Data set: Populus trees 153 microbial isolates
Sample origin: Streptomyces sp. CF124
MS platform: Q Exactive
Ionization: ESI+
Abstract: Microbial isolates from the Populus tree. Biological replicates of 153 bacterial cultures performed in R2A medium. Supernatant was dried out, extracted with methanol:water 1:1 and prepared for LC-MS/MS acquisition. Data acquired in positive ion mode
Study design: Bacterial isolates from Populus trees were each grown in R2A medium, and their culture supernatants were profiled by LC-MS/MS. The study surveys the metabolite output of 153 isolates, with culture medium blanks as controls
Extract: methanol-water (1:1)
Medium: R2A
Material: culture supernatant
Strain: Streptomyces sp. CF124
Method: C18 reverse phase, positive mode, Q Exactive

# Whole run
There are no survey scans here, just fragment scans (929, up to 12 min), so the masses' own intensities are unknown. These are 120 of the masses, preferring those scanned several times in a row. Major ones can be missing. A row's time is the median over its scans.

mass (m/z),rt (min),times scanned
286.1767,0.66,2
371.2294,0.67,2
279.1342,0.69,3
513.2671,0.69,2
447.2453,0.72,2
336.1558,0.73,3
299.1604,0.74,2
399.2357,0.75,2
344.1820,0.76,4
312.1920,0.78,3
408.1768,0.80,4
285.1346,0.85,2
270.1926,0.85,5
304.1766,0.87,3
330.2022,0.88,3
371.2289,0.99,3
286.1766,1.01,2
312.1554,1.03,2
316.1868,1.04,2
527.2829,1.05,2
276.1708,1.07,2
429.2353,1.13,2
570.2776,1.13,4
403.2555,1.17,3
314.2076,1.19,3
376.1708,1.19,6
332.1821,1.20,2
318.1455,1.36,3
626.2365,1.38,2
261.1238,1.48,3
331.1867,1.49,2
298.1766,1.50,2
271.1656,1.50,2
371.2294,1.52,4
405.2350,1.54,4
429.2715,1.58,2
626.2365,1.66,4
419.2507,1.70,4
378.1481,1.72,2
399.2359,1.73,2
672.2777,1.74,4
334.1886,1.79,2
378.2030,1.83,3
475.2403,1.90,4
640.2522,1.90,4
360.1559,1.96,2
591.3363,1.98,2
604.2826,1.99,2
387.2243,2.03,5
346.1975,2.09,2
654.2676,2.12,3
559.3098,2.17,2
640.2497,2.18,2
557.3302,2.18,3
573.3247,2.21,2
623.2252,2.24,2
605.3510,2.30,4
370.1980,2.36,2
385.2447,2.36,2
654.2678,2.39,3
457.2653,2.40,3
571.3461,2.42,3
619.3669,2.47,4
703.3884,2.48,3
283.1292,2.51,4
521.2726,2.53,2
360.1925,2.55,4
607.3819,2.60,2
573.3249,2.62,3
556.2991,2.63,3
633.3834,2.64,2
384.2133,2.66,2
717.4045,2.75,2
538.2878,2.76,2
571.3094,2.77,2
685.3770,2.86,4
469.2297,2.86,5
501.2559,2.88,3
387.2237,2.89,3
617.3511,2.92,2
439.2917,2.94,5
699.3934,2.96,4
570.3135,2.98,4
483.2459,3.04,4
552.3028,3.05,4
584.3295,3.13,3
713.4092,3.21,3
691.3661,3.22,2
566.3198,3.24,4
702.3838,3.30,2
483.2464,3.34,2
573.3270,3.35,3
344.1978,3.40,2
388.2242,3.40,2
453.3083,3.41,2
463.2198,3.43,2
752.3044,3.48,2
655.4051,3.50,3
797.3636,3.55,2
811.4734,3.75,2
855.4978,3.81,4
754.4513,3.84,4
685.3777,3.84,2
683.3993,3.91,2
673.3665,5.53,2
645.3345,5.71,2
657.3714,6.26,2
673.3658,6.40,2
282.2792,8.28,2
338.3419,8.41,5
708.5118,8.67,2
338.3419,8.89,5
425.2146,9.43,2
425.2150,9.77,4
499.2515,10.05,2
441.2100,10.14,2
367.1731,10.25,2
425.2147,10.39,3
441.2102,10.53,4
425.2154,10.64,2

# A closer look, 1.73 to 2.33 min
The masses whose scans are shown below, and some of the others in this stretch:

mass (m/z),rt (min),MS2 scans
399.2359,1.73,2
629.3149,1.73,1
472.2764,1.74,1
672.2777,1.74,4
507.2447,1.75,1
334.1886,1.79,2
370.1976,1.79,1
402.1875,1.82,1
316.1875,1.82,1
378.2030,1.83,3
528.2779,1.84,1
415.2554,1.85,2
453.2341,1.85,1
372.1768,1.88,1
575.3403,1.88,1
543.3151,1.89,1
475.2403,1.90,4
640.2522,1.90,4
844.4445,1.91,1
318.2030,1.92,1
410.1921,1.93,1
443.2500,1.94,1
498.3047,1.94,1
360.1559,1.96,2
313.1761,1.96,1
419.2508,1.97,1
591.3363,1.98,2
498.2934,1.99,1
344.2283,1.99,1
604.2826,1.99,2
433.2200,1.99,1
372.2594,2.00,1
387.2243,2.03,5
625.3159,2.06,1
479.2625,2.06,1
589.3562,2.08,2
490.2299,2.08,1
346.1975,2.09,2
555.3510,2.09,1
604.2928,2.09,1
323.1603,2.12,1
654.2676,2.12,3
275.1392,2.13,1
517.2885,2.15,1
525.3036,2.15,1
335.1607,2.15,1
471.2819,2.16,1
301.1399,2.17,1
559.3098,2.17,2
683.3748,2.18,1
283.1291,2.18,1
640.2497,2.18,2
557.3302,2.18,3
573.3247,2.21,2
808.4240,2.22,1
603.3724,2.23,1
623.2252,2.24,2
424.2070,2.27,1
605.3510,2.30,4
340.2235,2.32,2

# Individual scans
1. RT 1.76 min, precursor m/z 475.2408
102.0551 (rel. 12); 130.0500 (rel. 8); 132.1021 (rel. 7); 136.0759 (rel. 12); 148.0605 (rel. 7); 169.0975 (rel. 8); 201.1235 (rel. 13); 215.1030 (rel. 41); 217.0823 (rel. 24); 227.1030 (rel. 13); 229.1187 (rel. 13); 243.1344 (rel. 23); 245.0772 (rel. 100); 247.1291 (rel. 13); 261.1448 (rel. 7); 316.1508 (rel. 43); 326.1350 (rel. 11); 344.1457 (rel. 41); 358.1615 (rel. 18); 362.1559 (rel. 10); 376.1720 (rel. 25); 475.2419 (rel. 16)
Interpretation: Ion C20H35N4O9+, likely [M+H]+ of C20H34N4O9; structure open. (p = 0.99)

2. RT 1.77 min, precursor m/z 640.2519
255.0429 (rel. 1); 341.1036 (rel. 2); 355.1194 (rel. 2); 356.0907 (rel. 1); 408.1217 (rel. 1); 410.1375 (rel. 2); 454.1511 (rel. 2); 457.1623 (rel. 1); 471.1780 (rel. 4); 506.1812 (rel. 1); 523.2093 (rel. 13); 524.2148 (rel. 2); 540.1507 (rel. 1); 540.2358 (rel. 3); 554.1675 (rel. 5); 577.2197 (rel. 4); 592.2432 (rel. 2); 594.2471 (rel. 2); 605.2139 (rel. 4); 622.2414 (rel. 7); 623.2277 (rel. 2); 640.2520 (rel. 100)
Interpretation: Formula candidates: C33H42N3O6S2+ 0.13. Losses from the precursor: H2O to 622.2414, H2O + NH3 to 605.2139, CH2O2 to 594.2471.

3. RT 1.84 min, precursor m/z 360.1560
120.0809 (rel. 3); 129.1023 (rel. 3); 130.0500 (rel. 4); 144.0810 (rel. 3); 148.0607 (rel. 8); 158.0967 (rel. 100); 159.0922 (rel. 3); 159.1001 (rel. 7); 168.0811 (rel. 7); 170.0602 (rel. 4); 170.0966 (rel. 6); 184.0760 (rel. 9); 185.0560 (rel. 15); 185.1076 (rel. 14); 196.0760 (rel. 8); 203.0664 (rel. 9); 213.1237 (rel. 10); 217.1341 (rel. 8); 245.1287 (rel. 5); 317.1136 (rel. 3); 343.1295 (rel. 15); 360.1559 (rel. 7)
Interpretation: Ion C18H22N3O5+, likely [M+H]+ of C18H21N3O5; structure open. (p = 0.99).
Ranked candidates for C18H21N3O5 [M+H]+:
  CC1NC(C(=O)NC(CCC(=O)O)C(=O)O)Cc2c1[nH]c1ccccc21 (in silico), p=0.14
  other, p=0.86

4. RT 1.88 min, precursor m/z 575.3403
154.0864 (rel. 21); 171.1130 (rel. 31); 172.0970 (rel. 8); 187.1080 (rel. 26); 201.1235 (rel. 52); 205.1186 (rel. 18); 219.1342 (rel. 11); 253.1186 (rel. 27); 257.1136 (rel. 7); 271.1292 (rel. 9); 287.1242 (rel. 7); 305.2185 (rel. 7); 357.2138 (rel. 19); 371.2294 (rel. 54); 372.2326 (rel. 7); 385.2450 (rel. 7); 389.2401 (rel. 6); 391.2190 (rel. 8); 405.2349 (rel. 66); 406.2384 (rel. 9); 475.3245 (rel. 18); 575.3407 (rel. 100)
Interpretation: The ion is C25H47N6O9+. Another ion of the same compound would help confirm this. (p = 0.92)

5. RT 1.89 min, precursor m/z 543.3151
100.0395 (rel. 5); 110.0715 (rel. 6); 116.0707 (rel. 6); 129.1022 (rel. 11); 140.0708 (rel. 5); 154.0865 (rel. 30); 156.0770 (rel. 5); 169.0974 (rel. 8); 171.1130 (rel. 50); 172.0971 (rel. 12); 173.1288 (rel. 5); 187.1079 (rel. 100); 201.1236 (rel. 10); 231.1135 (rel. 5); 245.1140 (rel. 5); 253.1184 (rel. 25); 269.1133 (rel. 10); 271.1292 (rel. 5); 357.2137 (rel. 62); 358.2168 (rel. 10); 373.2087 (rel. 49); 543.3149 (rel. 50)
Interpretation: Tentative composition C24H43N6O8+. Another ion of the same compound would help confirm this. (p = 0.73)

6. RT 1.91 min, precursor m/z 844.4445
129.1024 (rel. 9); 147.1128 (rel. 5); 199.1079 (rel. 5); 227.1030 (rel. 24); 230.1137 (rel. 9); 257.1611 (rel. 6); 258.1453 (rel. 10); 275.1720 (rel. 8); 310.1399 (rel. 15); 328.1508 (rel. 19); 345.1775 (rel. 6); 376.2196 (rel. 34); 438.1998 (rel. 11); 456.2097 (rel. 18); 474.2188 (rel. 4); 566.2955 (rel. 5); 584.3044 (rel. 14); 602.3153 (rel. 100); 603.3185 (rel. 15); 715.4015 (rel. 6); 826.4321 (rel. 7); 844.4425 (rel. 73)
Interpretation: Tentative composition C36H62N9O14+. (p = 0.68)

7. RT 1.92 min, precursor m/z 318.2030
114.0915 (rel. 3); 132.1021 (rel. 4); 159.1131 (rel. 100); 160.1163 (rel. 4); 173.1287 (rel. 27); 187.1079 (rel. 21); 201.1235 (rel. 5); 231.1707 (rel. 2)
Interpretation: Ion C14H28N3O5+, likely [M+H]+ of C14H27N3O5; structure open. (p = 1.00). Likely class: Carboxylic acids and derivatives.
Ranked candidates for C14H27N3O5 [M+H]+:
  Ser-Val-Leu, CC(C)CC(NC(=O)C(NC(=O)C(N)CO)C(C)C)C(=O)O, p=0.25
  Ser-Val-Ile, CCC(C)C(NC(=O)C(NC(=O)C(N)CO)C(C)C)C(=O)O, p=0.12
  other, p=0.63

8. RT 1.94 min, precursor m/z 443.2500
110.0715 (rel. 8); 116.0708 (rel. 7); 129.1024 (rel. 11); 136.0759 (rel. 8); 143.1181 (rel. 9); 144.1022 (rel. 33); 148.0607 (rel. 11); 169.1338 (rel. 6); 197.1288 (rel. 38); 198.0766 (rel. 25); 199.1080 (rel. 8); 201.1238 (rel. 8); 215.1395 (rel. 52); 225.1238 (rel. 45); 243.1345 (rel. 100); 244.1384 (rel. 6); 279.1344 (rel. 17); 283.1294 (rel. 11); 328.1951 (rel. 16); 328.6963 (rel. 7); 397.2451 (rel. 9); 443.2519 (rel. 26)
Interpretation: Tentative composition C20H35N4O7+. (p = 0.82)

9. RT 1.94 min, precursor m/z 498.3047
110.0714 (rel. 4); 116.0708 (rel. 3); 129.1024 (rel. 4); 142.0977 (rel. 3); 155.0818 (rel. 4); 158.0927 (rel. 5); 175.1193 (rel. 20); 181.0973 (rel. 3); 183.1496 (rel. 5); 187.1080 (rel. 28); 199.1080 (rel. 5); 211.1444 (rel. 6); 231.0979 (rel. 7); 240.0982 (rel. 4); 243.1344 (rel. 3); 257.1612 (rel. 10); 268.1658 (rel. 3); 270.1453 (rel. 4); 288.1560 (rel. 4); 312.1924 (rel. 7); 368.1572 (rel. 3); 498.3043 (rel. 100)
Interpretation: Low-mass fragments fit 158.0927 C6H12N3O2+, 155.0818 C7H11N2O2+, 129.1024 C6H13N2O+, 116.0708 C5H10NO2+, 110.0714 C5H8N3+.

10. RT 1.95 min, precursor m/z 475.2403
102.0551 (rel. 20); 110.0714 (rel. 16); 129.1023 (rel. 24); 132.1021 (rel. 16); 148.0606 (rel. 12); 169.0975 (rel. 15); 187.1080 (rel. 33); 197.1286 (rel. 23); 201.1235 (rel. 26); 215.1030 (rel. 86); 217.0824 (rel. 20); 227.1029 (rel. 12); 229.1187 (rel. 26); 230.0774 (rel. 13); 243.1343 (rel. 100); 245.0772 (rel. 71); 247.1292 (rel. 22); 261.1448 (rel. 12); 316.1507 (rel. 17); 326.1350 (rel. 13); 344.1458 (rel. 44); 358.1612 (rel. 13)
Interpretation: Ion C20H35N4O9+, likely [M+H]+ of C20H34N4O9; structure open. (p = 0.96)

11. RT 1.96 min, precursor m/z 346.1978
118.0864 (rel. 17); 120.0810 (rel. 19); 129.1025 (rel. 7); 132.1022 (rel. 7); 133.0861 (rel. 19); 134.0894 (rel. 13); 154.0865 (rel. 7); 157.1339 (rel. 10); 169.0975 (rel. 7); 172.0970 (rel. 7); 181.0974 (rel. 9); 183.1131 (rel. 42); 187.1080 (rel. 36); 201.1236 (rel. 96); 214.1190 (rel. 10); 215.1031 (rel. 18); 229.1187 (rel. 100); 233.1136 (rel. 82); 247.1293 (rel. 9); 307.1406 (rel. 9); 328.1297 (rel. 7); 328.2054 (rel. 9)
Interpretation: Ion C15H28N3O6+, likely [M+H]+ of C15H27N3O6; structure open. (p = 0.98)

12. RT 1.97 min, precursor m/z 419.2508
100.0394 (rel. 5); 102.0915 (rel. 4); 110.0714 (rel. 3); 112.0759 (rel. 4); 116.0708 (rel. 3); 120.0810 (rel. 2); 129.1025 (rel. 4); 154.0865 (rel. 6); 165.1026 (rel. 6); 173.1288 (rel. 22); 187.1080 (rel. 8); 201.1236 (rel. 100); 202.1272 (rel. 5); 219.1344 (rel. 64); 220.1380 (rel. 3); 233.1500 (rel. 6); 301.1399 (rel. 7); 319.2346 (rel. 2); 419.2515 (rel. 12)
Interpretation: Ion C18H35N4O7+, likely [M+H]+ of C18H34N4O7; structure open. (p = 0.96).
Ranked candidates for C18H34N4O7 [M+H]+:
  bisucaberin B, NCCCCCN(O)C(=O)CCC(=O)NCCCCCN(O)C(=O)CCC(=O)O, p=0.50
  other, p=0.50

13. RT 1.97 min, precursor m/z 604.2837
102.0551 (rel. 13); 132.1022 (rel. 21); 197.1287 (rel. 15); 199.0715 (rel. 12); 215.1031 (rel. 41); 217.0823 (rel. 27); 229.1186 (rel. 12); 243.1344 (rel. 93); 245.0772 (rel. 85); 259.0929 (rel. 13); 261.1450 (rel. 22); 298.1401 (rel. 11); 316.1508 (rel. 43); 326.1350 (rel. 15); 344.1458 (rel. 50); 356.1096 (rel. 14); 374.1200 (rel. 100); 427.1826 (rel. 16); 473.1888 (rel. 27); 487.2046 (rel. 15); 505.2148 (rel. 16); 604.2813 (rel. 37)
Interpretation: Ion C25H42N5O12+, likely [M+H]+ of C25H41N5O12; structure open. (p = 1.00) Likely class: Carboxylic acids and derivatives.

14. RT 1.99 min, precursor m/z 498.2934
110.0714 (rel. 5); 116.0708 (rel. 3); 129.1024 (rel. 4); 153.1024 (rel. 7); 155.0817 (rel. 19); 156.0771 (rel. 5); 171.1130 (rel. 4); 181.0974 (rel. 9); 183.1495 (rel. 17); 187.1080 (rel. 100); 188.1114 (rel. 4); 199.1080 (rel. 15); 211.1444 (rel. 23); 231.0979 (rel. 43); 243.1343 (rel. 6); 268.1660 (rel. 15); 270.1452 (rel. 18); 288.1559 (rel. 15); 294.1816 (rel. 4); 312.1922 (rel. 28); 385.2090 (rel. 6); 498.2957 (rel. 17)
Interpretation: Formula candidates: C23H40N5O7+ 0.23. Low-mass fragments fit 156.0771 C6H10N3O2+, 155.0817 C7H11N2O2+, 153.1024 C8H13N2O+, 110.0714 C5H8N3+.

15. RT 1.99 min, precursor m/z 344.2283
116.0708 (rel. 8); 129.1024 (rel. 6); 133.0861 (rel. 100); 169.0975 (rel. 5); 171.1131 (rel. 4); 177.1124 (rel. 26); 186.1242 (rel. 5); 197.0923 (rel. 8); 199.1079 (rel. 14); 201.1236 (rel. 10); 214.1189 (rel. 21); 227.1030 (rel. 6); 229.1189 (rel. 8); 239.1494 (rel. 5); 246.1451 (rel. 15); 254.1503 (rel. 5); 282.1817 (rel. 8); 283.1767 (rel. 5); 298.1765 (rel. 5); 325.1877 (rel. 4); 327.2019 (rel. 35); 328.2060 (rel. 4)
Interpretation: [M+NH4]+ of C14H30O8, probably heptaethylene glycol, OCCOCCOCCOCCOCCOCCOCCO. (p = 0.76).
Ranked candidates for C14H30O8 [M+NH4]+:
  heptaethylene glycol, OCCOCCOCCOCCOCCOCCOCCO, p=0.76
  other, p=0.24

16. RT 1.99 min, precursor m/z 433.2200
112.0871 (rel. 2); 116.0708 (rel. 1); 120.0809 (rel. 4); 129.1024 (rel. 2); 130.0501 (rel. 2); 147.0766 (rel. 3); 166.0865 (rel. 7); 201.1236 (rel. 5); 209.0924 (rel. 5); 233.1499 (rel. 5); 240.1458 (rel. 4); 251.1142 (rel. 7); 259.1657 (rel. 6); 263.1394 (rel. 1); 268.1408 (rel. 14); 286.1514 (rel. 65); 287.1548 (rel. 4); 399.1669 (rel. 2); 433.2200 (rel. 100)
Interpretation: Ion C20H29N6O5+, likely [M+H]+ of C20H28N6O5; structure open. (p = 0.86)

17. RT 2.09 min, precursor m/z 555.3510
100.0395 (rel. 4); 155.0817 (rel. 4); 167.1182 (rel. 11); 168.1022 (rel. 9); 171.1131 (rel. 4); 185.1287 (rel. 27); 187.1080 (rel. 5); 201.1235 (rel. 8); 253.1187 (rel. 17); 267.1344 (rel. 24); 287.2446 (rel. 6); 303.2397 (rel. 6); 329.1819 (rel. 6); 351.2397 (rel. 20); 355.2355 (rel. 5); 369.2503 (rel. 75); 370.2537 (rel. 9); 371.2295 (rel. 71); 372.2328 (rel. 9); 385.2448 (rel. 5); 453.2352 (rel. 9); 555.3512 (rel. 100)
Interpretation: Tentative composition C26H47N6O7+. (p = 0.75)

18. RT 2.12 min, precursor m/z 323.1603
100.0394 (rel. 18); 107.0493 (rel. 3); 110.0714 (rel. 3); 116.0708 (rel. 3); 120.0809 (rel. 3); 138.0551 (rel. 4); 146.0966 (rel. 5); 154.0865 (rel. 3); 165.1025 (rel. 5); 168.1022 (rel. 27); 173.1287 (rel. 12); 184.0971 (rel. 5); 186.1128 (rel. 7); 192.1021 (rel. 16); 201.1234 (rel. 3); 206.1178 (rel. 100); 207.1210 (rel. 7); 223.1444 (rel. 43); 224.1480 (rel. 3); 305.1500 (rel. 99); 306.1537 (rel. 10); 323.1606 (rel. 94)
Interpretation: Ion C16H23N2O5+, likely [M+H]+ of C16H22N2O5; structure open. (p = 0.81)

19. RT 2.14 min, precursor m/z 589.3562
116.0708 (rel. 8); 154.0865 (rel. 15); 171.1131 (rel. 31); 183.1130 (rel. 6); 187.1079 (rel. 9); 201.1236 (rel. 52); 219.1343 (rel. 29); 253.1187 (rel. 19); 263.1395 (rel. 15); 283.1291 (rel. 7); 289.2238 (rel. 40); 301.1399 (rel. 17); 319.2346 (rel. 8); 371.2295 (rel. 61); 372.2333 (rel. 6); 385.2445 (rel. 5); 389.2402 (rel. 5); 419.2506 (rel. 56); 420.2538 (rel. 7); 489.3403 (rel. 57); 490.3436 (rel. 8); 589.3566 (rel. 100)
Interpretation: Ion C26H49N6O9+, likely [M+H]+ of C26H48N6O9; structure open. (p = 0.98)

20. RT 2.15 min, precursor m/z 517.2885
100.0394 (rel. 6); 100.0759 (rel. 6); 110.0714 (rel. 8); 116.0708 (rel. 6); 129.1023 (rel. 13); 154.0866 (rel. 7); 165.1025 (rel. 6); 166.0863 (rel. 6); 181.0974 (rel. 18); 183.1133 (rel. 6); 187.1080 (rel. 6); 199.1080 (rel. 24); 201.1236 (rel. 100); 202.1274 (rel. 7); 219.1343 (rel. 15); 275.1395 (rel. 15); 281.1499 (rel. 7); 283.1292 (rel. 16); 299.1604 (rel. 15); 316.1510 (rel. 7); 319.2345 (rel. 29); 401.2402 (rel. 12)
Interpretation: Low-mass fragments fit 165.1025 C9H13N2O+, 154.0866 C8H12NO2+, 129.1023 C6H13N2O+, 110.0714 C5H8N3+, 100.0759 C5H10NO+.

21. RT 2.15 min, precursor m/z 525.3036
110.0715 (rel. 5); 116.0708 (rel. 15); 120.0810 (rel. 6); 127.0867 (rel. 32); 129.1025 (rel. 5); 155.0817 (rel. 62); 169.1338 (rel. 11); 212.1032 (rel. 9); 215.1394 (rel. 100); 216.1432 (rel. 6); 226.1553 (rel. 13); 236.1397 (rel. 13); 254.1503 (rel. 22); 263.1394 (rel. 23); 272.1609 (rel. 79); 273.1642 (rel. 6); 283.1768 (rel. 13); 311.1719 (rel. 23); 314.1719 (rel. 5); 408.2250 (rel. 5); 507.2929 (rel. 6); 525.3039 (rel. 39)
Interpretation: Ion C24H41N6O7+, likely [M+H]+ of C24H40N6O7; structure open. (p = 0.95).
Ranked candidates for C24H40N6O7 [M+H]+:
  CC(C)C(NC(=O)C1CCCN1C(=O)CNC(=O)C(NC(=O)C1CCCN1C(=O)CN)C(C)C)C(=O)O (in silico), p=0.21
  other, p=0.79

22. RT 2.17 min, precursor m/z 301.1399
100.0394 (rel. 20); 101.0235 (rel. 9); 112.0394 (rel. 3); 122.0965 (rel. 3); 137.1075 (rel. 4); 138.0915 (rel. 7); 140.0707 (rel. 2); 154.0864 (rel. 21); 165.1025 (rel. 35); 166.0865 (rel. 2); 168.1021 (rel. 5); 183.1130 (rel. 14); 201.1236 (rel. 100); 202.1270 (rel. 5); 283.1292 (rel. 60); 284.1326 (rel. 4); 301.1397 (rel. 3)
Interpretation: The ion is C13H21N2O6+. (p = 1.00)

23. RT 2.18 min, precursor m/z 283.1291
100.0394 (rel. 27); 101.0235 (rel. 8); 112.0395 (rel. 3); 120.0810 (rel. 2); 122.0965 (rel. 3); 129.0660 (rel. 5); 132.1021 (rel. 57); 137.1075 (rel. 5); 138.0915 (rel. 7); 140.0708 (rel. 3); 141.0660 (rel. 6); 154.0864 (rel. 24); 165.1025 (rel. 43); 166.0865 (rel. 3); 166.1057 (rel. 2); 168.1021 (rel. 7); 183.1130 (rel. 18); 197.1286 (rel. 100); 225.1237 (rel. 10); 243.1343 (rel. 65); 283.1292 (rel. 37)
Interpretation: The ion is C13H19N2O5+. (p = 0.95)

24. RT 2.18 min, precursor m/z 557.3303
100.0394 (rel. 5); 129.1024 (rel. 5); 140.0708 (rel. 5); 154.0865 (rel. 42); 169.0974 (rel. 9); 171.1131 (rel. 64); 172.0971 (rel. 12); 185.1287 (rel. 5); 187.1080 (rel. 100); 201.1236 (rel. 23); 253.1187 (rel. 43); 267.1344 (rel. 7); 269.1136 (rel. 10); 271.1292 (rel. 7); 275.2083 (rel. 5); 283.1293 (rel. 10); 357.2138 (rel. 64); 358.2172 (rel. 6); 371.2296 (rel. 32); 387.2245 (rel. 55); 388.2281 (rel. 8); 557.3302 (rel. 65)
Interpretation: Ion C25H45N6O8+, likely [M+H]+ of C25H44N6O8; structure open. (p = 0.98)

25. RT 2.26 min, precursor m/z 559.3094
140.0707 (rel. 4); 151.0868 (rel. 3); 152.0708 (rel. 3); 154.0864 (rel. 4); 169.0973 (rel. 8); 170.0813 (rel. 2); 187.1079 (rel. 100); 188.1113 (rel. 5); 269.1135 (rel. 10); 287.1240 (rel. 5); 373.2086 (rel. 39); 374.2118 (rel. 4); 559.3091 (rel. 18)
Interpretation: C24H42N6O9, [M+H]+: Desferrioxamine X2 or an isomer (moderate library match). O=C1CCC(=O)N(O)CCCCNC(=O)CCC(=O)N(O)CCCCNC(=O)CCC(=O)N(O)CCCCN1

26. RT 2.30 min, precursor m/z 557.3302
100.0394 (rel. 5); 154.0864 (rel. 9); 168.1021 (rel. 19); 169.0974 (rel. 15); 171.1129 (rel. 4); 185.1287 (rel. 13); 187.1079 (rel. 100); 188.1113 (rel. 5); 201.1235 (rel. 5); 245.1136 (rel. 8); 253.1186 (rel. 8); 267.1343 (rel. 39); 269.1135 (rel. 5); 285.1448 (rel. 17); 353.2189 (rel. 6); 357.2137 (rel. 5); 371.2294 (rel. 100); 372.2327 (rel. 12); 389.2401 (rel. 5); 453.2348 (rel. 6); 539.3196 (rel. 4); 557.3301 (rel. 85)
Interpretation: Ion C25H45N6O8+, likely [M+H]+ of C25H44N6O8; structure open. (p = 0.97) Likely class: Macrolactams.

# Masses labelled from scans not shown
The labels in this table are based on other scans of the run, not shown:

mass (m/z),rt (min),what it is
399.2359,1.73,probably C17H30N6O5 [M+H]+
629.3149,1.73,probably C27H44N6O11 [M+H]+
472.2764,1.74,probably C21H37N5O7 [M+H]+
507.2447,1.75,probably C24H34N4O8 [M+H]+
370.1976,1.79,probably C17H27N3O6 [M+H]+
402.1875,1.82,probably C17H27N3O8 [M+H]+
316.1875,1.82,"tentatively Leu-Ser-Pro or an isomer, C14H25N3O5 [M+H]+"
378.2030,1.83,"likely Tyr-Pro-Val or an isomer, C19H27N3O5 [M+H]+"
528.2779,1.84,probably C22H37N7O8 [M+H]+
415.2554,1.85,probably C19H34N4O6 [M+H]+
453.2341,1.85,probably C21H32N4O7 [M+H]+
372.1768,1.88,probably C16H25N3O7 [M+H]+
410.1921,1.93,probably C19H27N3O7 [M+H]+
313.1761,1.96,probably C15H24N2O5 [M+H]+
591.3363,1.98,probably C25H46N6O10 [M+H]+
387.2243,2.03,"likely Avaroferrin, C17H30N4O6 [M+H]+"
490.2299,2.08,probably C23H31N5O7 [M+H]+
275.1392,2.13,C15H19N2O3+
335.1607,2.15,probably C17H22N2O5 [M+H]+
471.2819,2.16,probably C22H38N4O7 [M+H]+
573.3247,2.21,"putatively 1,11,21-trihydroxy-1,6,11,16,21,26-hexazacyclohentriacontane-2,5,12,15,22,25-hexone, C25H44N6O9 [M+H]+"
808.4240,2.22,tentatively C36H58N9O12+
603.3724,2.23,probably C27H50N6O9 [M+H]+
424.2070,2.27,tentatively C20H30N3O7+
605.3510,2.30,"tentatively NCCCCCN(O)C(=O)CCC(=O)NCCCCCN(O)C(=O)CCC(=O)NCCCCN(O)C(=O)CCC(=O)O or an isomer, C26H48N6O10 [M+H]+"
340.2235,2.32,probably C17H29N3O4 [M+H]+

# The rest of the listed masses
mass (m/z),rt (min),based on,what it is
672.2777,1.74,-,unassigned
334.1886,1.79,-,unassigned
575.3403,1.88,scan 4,probably C25H47N6O9+
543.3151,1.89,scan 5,tentatively C24H43N6O8+
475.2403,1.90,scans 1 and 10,probably C20H34N4O9 [M+H]+
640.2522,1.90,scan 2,unassigned
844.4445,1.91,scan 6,tentatively C36H62N9O14+
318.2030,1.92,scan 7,probably C14H27N3O5 [M+H]+
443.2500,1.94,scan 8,tentatively C20H35N4O7+
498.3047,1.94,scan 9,unassigned
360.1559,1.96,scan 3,probably C18H21N3O5 [M+H]+
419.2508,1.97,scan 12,probably C18H34N4O7 [M+H]+
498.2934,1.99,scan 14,unassigned
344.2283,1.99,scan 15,"likely heptaethylene glycol, C14H30O8 [M+NH4]+, usually a lab contaminant"
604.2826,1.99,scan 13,probably C25H41N5O12 [M+H]+
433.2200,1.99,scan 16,probably C20H28N6O5 [M+H]+
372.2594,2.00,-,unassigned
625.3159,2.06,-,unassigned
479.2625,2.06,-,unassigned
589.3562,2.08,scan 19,probably C26H48N6O9 [M+H]+
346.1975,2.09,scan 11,probably C15H27N3O6 [M+H]+
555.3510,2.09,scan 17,tentatively C26H47N6O7+
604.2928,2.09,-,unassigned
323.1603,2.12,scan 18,probably C16H22N2O5 [M+H]+
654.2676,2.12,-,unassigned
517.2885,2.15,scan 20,unassigned
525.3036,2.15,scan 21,probably C24H40N6O7 [M+H]+
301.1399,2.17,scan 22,C13H21N2O6+
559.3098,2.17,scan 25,"tentatively Desferrioxamine X2 or an isomer, C24H42N6O9 [M+H]+"
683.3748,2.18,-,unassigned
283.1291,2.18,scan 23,C13H19N2O5+
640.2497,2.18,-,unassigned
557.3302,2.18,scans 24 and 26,probably C25H44N6O8 [M+H]+
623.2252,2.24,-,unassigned